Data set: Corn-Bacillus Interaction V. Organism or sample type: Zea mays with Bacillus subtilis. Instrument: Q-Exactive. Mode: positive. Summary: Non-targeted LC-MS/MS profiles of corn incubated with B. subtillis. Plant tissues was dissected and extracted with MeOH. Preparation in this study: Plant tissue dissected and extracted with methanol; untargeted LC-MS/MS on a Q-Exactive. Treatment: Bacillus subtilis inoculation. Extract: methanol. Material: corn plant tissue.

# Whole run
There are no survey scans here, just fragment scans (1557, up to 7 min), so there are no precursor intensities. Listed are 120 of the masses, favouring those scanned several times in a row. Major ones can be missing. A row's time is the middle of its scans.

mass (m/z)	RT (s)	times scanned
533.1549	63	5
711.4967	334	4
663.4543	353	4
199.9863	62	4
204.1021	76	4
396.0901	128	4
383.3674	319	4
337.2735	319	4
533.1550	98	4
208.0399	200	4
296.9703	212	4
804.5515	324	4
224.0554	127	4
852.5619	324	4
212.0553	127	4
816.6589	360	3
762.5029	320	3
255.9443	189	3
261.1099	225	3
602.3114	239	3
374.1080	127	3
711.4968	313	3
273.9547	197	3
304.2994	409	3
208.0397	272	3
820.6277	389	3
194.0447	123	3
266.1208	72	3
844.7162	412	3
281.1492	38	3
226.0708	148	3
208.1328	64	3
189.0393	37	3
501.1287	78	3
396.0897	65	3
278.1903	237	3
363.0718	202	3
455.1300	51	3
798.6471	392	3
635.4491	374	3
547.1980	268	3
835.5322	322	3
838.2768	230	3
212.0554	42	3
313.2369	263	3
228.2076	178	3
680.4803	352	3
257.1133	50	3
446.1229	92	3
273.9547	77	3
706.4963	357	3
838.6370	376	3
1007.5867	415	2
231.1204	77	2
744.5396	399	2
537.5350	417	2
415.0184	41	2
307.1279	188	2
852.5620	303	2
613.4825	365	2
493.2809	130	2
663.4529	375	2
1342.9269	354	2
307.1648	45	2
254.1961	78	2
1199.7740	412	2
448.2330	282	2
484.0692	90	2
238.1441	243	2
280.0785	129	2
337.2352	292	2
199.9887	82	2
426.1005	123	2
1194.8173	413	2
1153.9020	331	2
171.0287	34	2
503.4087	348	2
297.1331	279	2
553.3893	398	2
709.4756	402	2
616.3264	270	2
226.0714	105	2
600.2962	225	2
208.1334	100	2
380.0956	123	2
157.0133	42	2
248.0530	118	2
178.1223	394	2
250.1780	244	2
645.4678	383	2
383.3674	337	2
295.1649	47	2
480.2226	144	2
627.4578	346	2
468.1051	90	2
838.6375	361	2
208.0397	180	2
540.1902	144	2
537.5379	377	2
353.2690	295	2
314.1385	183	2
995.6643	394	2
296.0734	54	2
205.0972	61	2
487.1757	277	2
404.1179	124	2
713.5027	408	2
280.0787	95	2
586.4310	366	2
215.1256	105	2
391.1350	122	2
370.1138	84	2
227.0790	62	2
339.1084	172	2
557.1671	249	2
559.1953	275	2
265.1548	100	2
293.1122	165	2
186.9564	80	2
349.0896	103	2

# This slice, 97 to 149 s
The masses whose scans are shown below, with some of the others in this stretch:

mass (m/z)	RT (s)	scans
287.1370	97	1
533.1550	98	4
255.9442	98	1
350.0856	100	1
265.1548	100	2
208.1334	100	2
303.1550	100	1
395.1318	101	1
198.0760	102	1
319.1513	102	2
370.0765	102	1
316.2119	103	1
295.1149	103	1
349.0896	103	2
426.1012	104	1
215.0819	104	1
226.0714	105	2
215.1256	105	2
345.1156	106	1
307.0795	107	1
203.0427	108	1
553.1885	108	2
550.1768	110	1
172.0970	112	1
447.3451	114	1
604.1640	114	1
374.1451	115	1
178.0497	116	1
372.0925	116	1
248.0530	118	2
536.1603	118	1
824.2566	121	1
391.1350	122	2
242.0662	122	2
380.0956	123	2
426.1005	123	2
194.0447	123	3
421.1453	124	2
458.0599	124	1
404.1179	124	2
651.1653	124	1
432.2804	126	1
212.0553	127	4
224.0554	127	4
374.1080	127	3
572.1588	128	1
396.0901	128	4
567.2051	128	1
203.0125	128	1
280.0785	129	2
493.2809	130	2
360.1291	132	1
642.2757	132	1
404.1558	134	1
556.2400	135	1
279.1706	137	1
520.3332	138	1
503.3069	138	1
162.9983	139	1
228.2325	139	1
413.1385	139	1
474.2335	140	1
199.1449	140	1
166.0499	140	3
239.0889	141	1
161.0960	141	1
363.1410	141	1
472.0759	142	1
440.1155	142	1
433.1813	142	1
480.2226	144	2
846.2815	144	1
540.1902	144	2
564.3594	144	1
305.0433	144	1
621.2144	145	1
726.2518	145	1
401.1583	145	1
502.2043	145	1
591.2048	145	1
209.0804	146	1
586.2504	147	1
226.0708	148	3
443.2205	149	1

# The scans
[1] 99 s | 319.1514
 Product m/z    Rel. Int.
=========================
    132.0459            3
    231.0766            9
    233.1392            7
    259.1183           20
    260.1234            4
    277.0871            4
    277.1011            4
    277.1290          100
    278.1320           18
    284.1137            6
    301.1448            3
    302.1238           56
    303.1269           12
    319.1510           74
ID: Tentative composition C14H19N6O3+.
Peak assignments:
  m/z 319.1510 C14H19N6O3+ (precursor)
  m/z 302.1238 C14H16N5O3+ (NH3 lost)
  m/z 284.1137 C14H14N5O2+ (H2O + NH3 lost)
  m/z 277.1290 C13H17N4O3+ (CH2N2 lost)
  m/z 259.1183 C13H15N4O2+ (CH4N2O lost)
  m/z 233.1392 C12H17N4O+ (C2H2N2O2 lost)
  m/z 231.0766 C12H11N2O3+ (C2H8N4 lost)

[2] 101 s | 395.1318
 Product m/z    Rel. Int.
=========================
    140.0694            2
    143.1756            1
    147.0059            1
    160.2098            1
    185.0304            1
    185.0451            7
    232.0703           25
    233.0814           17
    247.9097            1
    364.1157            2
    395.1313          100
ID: [M+Na]+ of C17H24O9; probably Syringin, COc1cc(C=CCO)cc(OC)c1OC1OC(CO)C(O)C(O)C1O or a near isomer. Likely class: Organooxygen compounds.
Peak assignments:
  m/z 395.1313 C17H24NaO9+ (precursor)
  m/z 233.0814 C13H13O4+
  m/z 232.0703 C11H13NaO4+•
  m/z 185.0451 C8H9O5+
  m/z 147.0059 C6H4NaO3+

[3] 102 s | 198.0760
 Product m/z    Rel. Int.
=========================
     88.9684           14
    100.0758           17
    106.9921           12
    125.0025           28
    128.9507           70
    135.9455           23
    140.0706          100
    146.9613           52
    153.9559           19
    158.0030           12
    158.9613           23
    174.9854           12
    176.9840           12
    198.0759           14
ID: Tentative composition C9H12NO4+. This scan alone may not settle the call. Some main peaks are unassigned, so the spectrum may be mixed.

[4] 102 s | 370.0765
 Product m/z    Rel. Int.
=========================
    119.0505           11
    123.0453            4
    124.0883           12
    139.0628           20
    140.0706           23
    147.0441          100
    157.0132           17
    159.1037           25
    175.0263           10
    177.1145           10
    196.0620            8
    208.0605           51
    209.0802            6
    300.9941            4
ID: C15H16NO10+; most likely C15H15NO10 as [M+H]+. No structure assigned. This scan alone may not settle the call.
Peak assignments:
  m/z 209.0802 C11H13O4+
  m/z 208.0605 C10H10NO4+
  m/z 175.0263 C9H5NO3+•
  m/z 159.1037 C11H13N+•
  m/z 157.0132 C6H5O5+
  m/z 147.0441 C9H7O2+
  m/z 140.0706 C7H10NO2+
  m/z 139.0628 C7H9NO2+•

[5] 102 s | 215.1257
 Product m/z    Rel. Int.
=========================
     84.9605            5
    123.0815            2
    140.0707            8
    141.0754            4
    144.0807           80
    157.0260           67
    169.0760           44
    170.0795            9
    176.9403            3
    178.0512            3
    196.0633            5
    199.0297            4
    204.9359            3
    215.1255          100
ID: Tentative composition C9H20NaO4+. Another ion of the same compound would help confirm this. Some main peaks are unassigned, so the spectrum may be mixed.

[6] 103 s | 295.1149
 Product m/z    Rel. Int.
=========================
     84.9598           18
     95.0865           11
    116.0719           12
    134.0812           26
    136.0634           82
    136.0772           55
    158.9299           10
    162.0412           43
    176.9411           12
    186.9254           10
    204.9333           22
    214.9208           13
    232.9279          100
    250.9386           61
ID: Ion formula C11H15N6O4+; adduct and structure open. This scan alone may not settle the call. Some main peaks are unassigned, so the spectrum may be mixed.

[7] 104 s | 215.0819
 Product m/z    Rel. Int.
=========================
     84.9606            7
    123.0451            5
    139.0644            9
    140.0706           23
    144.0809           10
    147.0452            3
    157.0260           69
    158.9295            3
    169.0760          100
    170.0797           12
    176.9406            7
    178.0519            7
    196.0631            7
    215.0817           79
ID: Ion formula C12H11N2O2+; adduct and structure open. This scan alone may not settle the call.

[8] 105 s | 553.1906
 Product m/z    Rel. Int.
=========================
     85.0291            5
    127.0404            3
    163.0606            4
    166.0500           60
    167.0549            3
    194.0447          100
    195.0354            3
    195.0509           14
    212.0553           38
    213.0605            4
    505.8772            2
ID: [M+NH4]+ of C21H29NO15; a weak lead is DIBOA dihexose, COc1ccc2c(c1)OC(OC1OC(CO)C(O)C(OC3OC(CO)C(O)C(O)C3O)C1O)C(=O)N2O or something close to it. Likely class: Benzoxazines.
Peak assignments:
  m/z 212.0553 C9H10NO5+
  m/z 194.0447 C9H8NO4+
  m/z 166.0500 C8H8NO3+
  m/z 85.0291 C4H5O2+
Chance of each structure for C21H29NO15 [M+NH4]+:
  DIBOA dihexose, COc1ccc2c(c1)OC(OC1OC(CO)C(O)C(OC3OC(CO)C(O)C(O)C3O)C1O)C(=O)N2O (26%)
  COc1ccc2c(c1)OC(OC1OC(CO)C(O)C(O)C1O)C(=O)N2OC1OC(CO)C(O)C(O)C1O (13%)
  COc1ccc2c(c1)OC(OC1OC(COC3OC(CO)C(O)C(O)C3O)C(O)C(O)C1O)C(=O)N2O (in silico) (5%)
  COc1ccc2c(c1)OC(OC1OC(CO)C(OC3OC(CO)C(O)C(O)C3O)C(O)C1O)C(=O)N2O (in silico) (3%)
  DIMBOA + O-Hex-Hex, COc1ccc2c(c1)OC(OC1OC(CO)C(O)C(O)C1OC1OC(CO)C(O)C(O)C1O)C(=O)N2O (in silico) (3%)
  not listed (50%)

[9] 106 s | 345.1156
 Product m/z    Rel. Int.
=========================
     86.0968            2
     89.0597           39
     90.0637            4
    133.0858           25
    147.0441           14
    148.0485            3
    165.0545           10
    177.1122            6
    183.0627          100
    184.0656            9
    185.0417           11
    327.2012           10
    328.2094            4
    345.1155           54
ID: C13H22NaO9+; most likely C13H22O9 as [M+Na]+. No structure assigned.
Peak assignments:
  m/z 345.1155 C13H22NaO9+ (precursor)
  m/z 185.0417 C6H10NaO5+
  m/z 183.0627 C7H12NaO4+
  m/z 177.1122 C8H17O4+
  m/z 165.0545 C9H9O3+
  m/z 147.0441 C9H7O2+
  m/z 133.0858 C6H13O3+
  m/z 89.0597 C4H9O2+

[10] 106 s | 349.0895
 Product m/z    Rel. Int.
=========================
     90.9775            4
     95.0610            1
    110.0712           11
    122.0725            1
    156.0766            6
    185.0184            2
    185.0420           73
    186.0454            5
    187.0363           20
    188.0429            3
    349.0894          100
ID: [M+Na]+ of C15H18O8; probably Coumaroyl Hexoside, O=C(C=Cc1ccc(O)cc1)OC1OC(CO)C(O)C(O)C1O or a near isomer.
Peak assignments:
  m/z 349.0894 C15H18NaO8+ (precursor)
  m/z 187.0363 C9H8NaO3+
  m/z 185.0420 C6H10NaO5+
Chance of each structure for C15H18O8 [M+Na]+:
  Coumaroyl Hexoside, O=C(C=Cc1ccc(O)cc1)OC1OC(CO)C(O)C(O)C1O (14%)
  O=C(O)C=Cc1ccc(OC2OC(CO)C(O)C(O)C2O)cc1 (4%)
  O=C(C=Cc1ccccc1O)OC1OC(CO)C(O)C(O)C1O (3%)
  not listed (79%)

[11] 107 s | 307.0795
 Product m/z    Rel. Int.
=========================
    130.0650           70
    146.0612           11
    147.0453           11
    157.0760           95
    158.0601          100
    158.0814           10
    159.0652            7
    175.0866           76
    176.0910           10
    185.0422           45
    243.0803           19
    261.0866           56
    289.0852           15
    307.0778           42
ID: Ion formula C13H16NaO7+; adduct and structure open. This scan alone may not settle the call. Some main peaks are unassigned, so the spectrum may be mixed.

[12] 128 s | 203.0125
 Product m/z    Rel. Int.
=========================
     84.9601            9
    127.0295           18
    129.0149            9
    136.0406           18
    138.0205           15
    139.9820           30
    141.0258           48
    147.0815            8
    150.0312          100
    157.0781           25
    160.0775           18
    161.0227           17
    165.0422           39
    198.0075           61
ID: No formula scored well. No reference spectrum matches.

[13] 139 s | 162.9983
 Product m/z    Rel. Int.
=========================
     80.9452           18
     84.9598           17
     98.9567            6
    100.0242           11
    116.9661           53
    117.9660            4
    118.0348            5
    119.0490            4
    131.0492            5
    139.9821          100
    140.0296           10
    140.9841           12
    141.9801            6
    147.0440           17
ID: Reads as inorganic or metal-containing ion.

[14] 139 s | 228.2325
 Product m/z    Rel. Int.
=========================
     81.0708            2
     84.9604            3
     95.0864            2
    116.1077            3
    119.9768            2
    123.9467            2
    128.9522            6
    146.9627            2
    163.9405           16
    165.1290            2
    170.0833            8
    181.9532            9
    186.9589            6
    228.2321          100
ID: Reads as inorganic or metal-containing ion.

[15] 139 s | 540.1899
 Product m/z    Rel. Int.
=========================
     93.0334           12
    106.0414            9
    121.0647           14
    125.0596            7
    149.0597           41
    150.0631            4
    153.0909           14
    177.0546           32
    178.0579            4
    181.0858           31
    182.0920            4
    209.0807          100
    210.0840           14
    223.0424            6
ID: Low-mass fragments fit 125.0596 C7H9O2+, 121.0647 C8H9O+, 93.0334 C6H5O+. No formula scored well. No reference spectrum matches.

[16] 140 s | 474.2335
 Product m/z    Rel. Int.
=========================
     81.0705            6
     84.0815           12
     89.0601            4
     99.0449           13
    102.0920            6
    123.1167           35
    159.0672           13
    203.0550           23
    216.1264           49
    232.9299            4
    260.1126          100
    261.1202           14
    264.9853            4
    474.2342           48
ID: Tentative composition C22H36NO10+.
Peak assignments:
  m/z 474.2342 C22H36NO10+ (precursor)
  m/z 260.1126 C11H18NO6+
  m/z 203.0550 C8H11O6+
  m/z 159.0672 C10H9NO+•
  m/z 123.1167 C9H15+
  m/z 102.0920 C5H12NO+
  m/z 99.0449 C5H7O2+
  m/z 89.0601 C4H9O2+
  m/z 84.0815 C5H10N+
  m/z 81.0705 C6H9+

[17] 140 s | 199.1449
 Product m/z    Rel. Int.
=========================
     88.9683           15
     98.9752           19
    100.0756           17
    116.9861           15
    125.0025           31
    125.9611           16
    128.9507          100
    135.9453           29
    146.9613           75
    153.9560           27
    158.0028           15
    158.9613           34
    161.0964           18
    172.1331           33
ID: Tentative composition C10H19N2O2+. The call may need more than this one scan. Some main peaks are unassigned, so the spectrum may be mixed.

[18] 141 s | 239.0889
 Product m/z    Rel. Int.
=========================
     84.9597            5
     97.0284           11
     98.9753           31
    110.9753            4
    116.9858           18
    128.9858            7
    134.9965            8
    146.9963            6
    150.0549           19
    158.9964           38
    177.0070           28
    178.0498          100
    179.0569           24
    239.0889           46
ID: Ion formula C10H16NaO5+; adduct and structure open. Another ion of the same compound would help confirm this. Some main peaks are unassigned, so the spectrum may be mixed.

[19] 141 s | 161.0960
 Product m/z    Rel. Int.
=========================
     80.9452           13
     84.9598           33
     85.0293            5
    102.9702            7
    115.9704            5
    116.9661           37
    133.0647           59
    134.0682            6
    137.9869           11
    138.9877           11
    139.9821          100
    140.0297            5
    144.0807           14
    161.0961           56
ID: Tentative composition C11H13O+. This scan alone may not settle the call. Some main peaks are unassigned, so the spectrum may be mixed.

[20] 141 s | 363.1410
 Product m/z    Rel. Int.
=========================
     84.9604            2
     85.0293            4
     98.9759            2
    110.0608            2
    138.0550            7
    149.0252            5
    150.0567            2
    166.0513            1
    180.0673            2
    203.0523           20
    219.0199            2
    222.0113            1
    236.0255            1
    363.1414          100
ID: C17H24NaO7+; most likely C17H24O7 as [M+Na]+. No structure assigned. This scan alone may not settle the call.
Peak assignments:
  m/z 363.1414 C17H24NaO7+ (precursor)
  m/z 203.0523 C6H12NaO6+
  m/z 85.0293 C4H5O2+

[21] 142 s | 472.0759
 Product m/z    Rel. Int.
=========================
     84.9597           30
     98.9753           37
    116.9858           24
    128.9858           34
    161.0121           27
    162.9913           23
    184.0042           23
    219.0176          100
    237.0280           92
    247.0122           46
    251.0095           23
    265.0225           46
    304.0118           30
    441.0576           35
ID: Reads as metal adduct ion.

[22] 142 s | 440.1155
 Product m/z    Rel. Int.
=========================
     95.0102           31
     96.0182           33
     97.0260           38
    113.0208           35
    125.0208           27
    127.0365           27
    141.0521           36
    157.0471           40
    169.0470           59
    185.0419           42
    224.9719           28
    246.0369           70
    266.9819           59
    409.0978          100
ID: C17H23NNaO11+; most likely C17H23NO11 as [M+Na]+. No structure assigned.
Peak assignments:
  m/z 409.0978 C16H20NNaO10+•
  m/z 246.0369 C10H9NNaO5+
  m/z 185.0419 C6H10NaO5+
  m/z 169.0470 C6H10NaO4+
  m/z 157.0471 C5H10NaO4+
  m/z 141.0521 C5H10NaO3+
  m/z 127.0365 C4H8NaO3+
  m/z 125.0208 C4H6NaO3+
  m/z 113.0208 C3H6NaO3+
  m/z 97.0260 C3H6NaO2+
  m/z 95.0102 C3H4NaO2+
Chance of each structure for C17H23NO11 [M+Na]+:
  HDM2BOA-glucoside, COc1ccc2c(c1OC)OC(OC1OC(CO)C(O)C(O)C1O)C(=O)N2OC (44%)
  not listed (56%)

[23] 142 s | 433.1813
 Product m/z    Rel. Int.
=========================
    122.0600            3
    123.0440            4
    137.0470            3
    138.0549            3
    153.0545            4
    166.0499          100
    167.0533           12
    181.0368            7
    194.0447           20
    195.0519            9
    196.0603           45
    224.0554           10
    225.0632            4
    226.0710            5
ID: C18H29N2O10+; most likely C18H25NO10 as [M+NH4]+. No structure assigned.
Peak assignments:
  m/z 226.0710 C10H12NO5+
  m/z 224.0554 C10H10NO5+
  m/z 196.0603 C9H10NO4+
  m/z 194.0447 C9H8NO4+
  m/z 166.0499 C8H8NO3+
  m/z 153.0545 C8H9O3+

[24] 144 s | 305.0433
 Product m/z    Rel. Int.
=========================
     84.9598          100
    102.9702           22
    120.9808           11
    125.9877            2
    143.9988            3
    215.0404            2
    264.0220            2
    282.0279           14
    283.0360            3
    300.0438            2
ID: Reads as inorganic or metal-containing ion.

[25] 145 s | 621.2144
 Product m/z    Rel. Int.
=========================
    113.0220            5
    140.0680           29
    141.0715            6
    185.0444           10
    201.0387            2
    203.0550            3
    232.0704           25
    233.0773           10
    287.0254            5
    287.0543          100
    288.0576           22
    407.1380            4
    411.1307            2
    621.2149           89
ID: C28H38NaO14+; most likely C28H38O14 as [M+Na]+. No structure assigned.
Peak assignments:
  m/z 621.2149 C28H38NaO14+ (precursor)
  m/z 407.1380 C13H27O14+
  m/z 287.0543 C15H11O6+
  m/z 287.0254 C7H11O12+
  m/z 232.0704 C11H13NaO4+•
  m/z 185.0444 C8H9O5+
Chance of each structure for C28H38O14 [M+Na]+:
  COc1cc(C(O)C(COC2OC(CO)C(O)C(O)C2O)Oc2c(OC)cc(CC=CO)cc2OC)cc(OC)c1O (10%)
  COc1cc(C(OC2OC(CO)C(O)C(O)C2O)C(CO)Oc2c(OC)cc(C=CCO)cc2OC)cc(OC)c1O (9%)
  COc1cc(C=CCO)cc(OC)c1OC(CO)C(O)c1cc(OC)c(OC2OC(CO)C(O)C(O)C2O)c(OC)c1 (4%)
  not listed (77%)

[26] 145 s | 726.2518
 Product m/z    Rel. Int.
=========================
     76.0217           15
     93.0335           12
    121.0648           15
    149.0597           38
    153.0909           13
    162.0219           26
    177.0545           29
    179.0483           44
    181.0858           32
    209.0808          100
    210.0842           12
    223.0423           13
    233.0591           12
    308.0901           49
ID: Tentative composition C32H44N3O14S+. Likely class: Carboxylic acids and derivatives.
Peak assignments:
  m/z 308.0901 C10H18N3O6S+
  m/z 223.0423 C11H11O3S+
  m/z 209.0808 C11H13O4+
  m/z 181.0858 C10H13O3+
  m/z 177.0545 C10H9O3+
  m/z 162.0219 C5H8NO3S+
  m/z 153.0909 C9H13O2+
  m/z 149.0597 C9H9O2+
  m/z 121.0648 C8H9O+
  m/z 93.0335 C6H5O+
  m/z 76.0217 C2H6NS+
Chance of each structure for C32H43N3O14S [M+H]+:
  COc1cc(C(SCC(NC(=O)CCC(N)C(=O)O)C(=O)NCC(=O)O)C(CO)Oc2c(OC)cc(C=CCO)cc2OC)cc(OC)c1O (in silico) (12%)
  not listed (88%)

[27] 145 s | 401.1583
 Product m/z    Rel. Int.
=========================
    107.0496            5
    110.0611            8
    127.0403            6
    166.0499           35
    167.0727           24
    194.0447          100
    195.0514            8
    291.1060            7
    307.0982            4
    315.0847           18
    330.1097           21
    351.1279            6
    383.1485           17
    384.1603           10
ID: Tentative composition C22H25O7+. This scan alone may not settle the call. Some main peaks are unassigned, so the spectrum may be mixed.

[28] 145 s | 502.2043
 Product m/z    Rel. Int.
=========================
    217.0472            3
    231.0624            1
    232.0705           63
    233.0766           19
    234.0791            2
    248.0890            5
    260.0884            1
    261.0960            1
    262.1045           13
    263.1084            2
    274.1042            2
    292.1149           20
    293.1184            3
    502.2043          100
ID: C24H33NNaO9+; most likely C24H33NO9 as [M+Na]+. No structure assigned.
Peak assignments:
  m/z 502.2043 C24H33NNaO9+ (precursor)
  m/z 292.1149 C13H19NNaO5+
  m/z 262.1045 C12H17NNaO4+
  m/z 248.0890 C11H15NNaO4+
  m/z 232.0705 C11H13NaO4+•
  m/z 217.0472 C10H10NaO4+
Chance of each structure for C24H33NO9 [M+Na]+:
  COc1cc(C(NCCO)C(CO)Oc2c(OC)cc(C=CCO)cc2OC)cc(OC)c1O (in silico) (20%)
  not listed (80%)

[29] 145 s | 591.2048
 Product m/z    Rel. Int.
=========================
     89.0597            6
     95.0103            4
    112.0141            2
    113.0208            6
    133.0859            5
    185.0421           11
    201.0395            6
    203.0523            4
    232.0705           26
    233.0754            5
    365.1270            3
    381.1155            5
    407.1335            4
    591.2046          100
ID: C27H36NaO13+; most likely C27H36O13 as [M+Na]+. No structure assigned.
Peak assignments:
  m/z 591.2046 C27H36NaO13+ (precursor)
  m/z 407.1335 C20H23O9+
  m/z 381.1155 C16H22NaO9+
  m/z 232.0705 C11H13NaO4+•
  m/z 203.0523 C6H12NaO6+
  m/z 201.0395 C8H9O6+
  m/z 185.0421 C6H10NaO5+
  m/z 133.0859 C6H13O3+
  m/z 113.0208 C3H6NaO3+
  m/z 95.0103 C3H4NaO2+
  m/z 89.0597 C4H9O2+
Chance of each structure for C27H36O13 [M+Na]+:
  Citrusin B, COc1cc(C(O)C(CO)Oc2c(OC)cc(C=CCO)cc2OC)ccc1OC1OC(CO)C(O)C(O)C1O (6%)
  COc1cc(C(O)C(COC2OC(CO)C(O)C(O)C2O)Oc2c(OC)cc(C=CCO)cc2OC)ccc1O (5%)
  Guaiacylglycerol beta-sinapyl ether 7-O-glucoside, COc1cc(C(OC2OC(CO)C(O)C(O)C2O)C(CO)Oc2c(OC)cc(C=CCO)cc2OC)ccc1O (5%)
  not listed (84%)

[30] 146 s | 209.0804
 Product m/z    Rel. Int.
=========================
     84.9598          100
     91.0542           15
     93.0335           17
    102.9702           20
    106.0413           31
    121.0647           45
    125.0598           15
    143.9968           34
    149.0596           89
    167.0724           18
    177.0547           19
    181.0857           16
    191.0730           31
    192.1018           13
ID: Ion formula C11H13O4+; adduct and structure open.

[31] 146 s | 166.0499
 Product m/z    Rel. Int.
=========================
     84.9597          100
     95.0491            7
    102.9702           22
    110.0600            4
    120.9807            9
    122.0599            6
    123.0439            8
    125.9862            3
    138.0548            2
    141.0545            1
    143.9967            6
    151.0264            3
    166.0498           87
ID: Ion formula C8H8NO3+; adduct and structure open. Possibly formed in the source. Some main peaks are unassigned, so the spectrum may be mixed.

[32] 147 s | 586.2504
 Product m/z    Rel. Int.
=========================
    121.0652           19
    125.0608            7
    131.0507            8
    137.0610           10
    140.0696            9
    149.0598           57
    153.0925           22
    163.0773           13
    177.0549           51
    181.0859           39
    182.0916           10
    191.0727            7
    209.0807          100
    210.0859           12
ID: Comes out with scan 29, and together they fit one molecule, C27H36O13, as [M+Na]+ there and [M+NH4]+ here. [M+NH4]+ of C27H36O13; a weak lead is Citrusin B, COc1cc(C(O)C(CO)Oc2c(OC)cc(C=CCO)cc2OC)ccc1OC1OC(CO)C(O)C(O)C1O or something close to it.
Peak assignments:
  m/z 209.0807 C11H13O4+
  m/z 181.0859 C10H13O3+
  m/z 177.0549 C10H9O3+
  m/z 149.0598 C9H9O2+
  m/z 121.0652 C8H9O+
Chance of each structure for C27H36O13 [M+NH4]+:
  Citrusin B, COc1cc(C(O)C(CO)Oc2c(OC)cc(C=CCO)cc2OC)ccc1OC1OC(CO)C(O)C(O)C1O (30%)
  Guaiacylglycerol beta-sinapyl ether 7-O-glucoside, COc1cc(C(OC2OC(CO)C(O)C(O)C2O)C(CO)Oc2c(OC)cc(C=CCO)cc2OC)ccc1O (11%)
  COc1cc(C(O)C(CO)Oc2c(OC)cc(C=CCOC3OC(CO)C(O)C(O)C3O)cc2OC)ccc1O (3%)
  not listed (56%)

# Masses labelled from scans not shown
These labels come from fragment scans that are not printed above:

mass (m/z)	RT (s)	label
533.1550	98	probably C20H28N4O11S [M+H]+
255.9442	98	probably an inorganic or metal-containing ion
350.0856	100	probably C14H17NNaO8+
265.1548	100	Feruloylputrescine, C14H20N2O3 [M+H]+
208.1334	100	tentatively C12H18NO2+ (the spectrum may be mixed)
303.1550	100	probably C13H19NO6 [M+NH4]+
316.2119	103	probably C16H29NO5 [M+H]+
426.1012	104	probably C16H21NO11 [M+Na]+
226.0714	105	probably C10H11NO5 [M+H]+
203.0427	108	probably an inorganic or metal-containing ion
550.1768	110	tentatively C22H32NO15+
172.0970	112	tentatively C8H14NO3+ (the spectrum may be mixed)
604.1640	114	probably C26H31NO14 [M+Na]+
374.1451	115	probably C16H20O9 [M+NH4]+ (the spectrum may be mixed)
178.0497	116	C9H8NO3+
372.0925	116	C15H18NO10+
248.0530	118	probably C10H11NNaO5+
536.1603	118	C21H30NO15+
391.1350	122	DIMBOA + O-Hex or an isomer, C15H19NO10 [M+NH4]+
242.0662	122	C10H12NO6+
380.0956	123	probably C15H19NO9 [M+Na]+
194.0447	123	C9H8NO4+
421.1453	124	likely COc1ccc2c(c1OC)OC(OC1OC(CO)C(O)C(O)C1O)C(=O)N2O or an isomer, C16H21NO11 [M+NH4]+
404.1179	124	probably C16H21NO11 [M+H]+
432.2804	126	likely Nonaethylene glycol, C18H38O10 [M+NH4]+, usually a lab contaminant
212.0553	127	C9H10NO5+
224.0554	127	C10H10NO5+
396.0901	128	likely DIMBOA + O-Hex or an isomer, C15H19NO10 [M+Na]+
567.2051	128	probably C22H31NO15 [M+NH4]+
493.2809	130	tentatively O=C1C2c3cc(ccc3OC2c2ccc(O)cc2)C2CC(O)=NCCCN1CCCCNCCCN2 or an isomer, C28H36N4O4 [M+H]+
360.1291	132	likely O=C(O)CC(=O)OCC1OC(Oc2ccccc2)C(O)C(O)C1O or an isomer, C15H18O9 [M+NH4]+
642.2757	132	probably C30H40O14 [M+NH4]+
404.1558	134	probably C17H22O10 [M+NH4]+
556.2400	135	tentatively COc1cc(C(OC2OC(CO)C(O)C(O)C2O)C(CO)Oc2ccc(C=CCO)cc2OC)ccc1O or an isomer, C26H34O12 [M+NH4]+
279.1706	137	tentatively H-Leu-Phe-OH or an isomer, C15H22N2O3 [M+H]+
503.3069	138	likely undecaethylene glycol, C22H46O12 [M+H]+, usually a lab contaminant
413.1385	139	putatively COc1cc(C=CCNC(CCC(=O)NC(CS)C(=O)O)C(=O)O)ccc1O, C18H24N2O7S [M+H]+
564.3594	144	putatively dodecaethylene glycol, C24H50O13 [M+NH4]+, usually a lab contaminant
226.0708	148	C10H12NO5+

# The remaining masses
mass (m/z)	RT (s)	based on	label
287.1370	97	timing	probably [M+Na]+ of the molecule that gives 265.1548 (Feruloylputrescine)
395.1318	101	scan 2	likely Syringin or an isomer, C17H24O9 [M+Na]+
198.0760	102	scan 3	tentatively C9H12NO4+ (the spectrum may be mixed)
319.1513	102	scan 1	tentatively C14H19N6O3+
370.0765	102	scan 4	probably C15H15NO10 [M+H]+
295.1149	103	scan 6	probably C11H15N6O4+ (the spectrum may be mixed)
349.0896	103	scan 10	likely Coumaroyl Hexoside or an isomer, C15H18O8 [M+Na]+
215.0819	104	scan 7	probably C12H11N2O2+
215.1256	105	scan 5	tentatively C9H20NaO4+ (the spectrum may be mixed)
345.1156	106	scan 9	probably C13H22O9 [M+Na]+
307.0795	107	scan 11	probably C13H16NaO7+ (the spectrum may be mixed)
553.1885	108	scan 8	tentatively DIBOA dihexose or an isomer, C21H29NO15 [M+NH4]+
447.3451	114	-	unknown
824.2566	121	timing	probably [2M+NH4]+ of the molecule that gives 421.1453 (C16H21NO11)
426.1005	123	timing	probably [M+Na]+ of the molecule that gives 421.1453 (C16H21NO11)
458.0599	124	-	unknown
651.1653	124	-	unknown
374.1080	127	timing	probably [M+H]+ of the molecule that gives 396.0901 (likely DIMBOA + O-Hex or an isomer)
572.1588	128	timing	probably [M+Na]+ of the molecule that gives 567.2051 (C22H31NO15)
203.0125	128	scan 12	unknown
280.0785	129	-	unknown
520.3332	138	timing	probably [M+NH4]+ of the molecule that gives 503.3069 (likely undecaethylene glycol), usually a lab contaminant
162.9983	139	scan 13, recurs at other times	probably an inorganic or metal-containing ion (perhaps background, or a peak's tail)
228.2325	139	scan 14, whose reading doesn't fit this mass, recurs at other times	unknown (perhaps background, or a peak's tail)
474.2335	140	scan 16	tentatively C22H36NO10+
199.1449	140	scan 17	tentatively C10H19N2O2+ (the spectrum may be mixed)
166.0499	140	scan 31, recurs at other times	probably C8H8NO3+ (the spectrum may be mixed) (perhaps background, or a peak's tail)
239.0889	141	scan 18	probably C10H16NaO5+ (the spectrum may be mixed)
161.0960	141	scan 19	tentatively C11H13O+ (the spectrum may be mixed)
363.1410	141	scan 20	probably C17H24O7 [M+Na]+
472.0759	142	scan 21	probably a metal adduct ion
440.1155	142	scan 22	probably C17H23NO11 [M+Na]+
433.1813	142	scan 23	probably C18H25NO10 [M+NH4]+
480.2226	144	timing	probably [M+H]+ of the molecule that gives 502.2043 (C24H33NO9)
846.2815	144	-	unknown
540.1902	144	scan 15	unknown
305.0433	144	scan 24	probably an inorganic or metal-containing ion
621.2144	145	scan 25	probably C28H38O14 [M+Na]+
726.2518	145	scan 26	tentatively C32H44N3O14S+
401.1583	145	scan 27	tentatively C22H25O7+ (the spectrum may be mixed)
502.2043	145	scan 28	probably C24H33NO9 [M+Na]+
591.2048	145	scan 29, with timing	probably [M+Na]+ of the molecule that gives 586.2504 (tentatively Citrusin B or an isomer)
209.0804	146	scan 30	probably C11H13O4+
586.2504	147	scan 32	tentatively Citrusin B or an isomer, C27H36O13 [M+NH4]+
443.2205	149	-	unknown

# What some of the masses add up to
- At 100 s, 2 masses probably come from one molecule, Feruloylputrescine (C14H20N2O3): 265.1548 [M+H]+ and 287.1370 [M+Na]+.
- At 124 s, 3 masses probably come from one molecule, likely COc1ccc2c(c1OC)OC(OC1OC(CO)C(O)C(O)C1O)C(=O)N2O or an isomer (C16H21NO11): 421.1453 [M+NH4]+, 426.1005 [M+Na]+ and 824.2566 [2M+NH4]+.
- At 128 s, 2 masses probably come from one molecule, likely DIMBOA + O-Hex or an isomer (C15H19NO10): 396.0901 [M+Na]+ and 374.1080 [M+H]+.
- At 128 s, 2 masses probably come from one molecule, C22H31NO15: 567.2051 [M+NH4]+ and 572.1588 [M+Na]+.
- At 138 s, 2 masses probably come from one molecule, likely undecaethylene glycol (C22H46O12), usually a lab contaminant: 503.3069 [M+H]+ and 520.3332 [M+NH4]+.
- At 145 s, 2 masses probably come from one molecule, C24H33NO9: 502.2043 [M+Na]+ and 480.2226 [M+H]+.
- At 147 s, 2 masses probably come from one molecule, tentatively Citrusin B or an isomer (C27H36O13): 586.2504 [M+NH4]+ and 591.2048 [M+Na]+.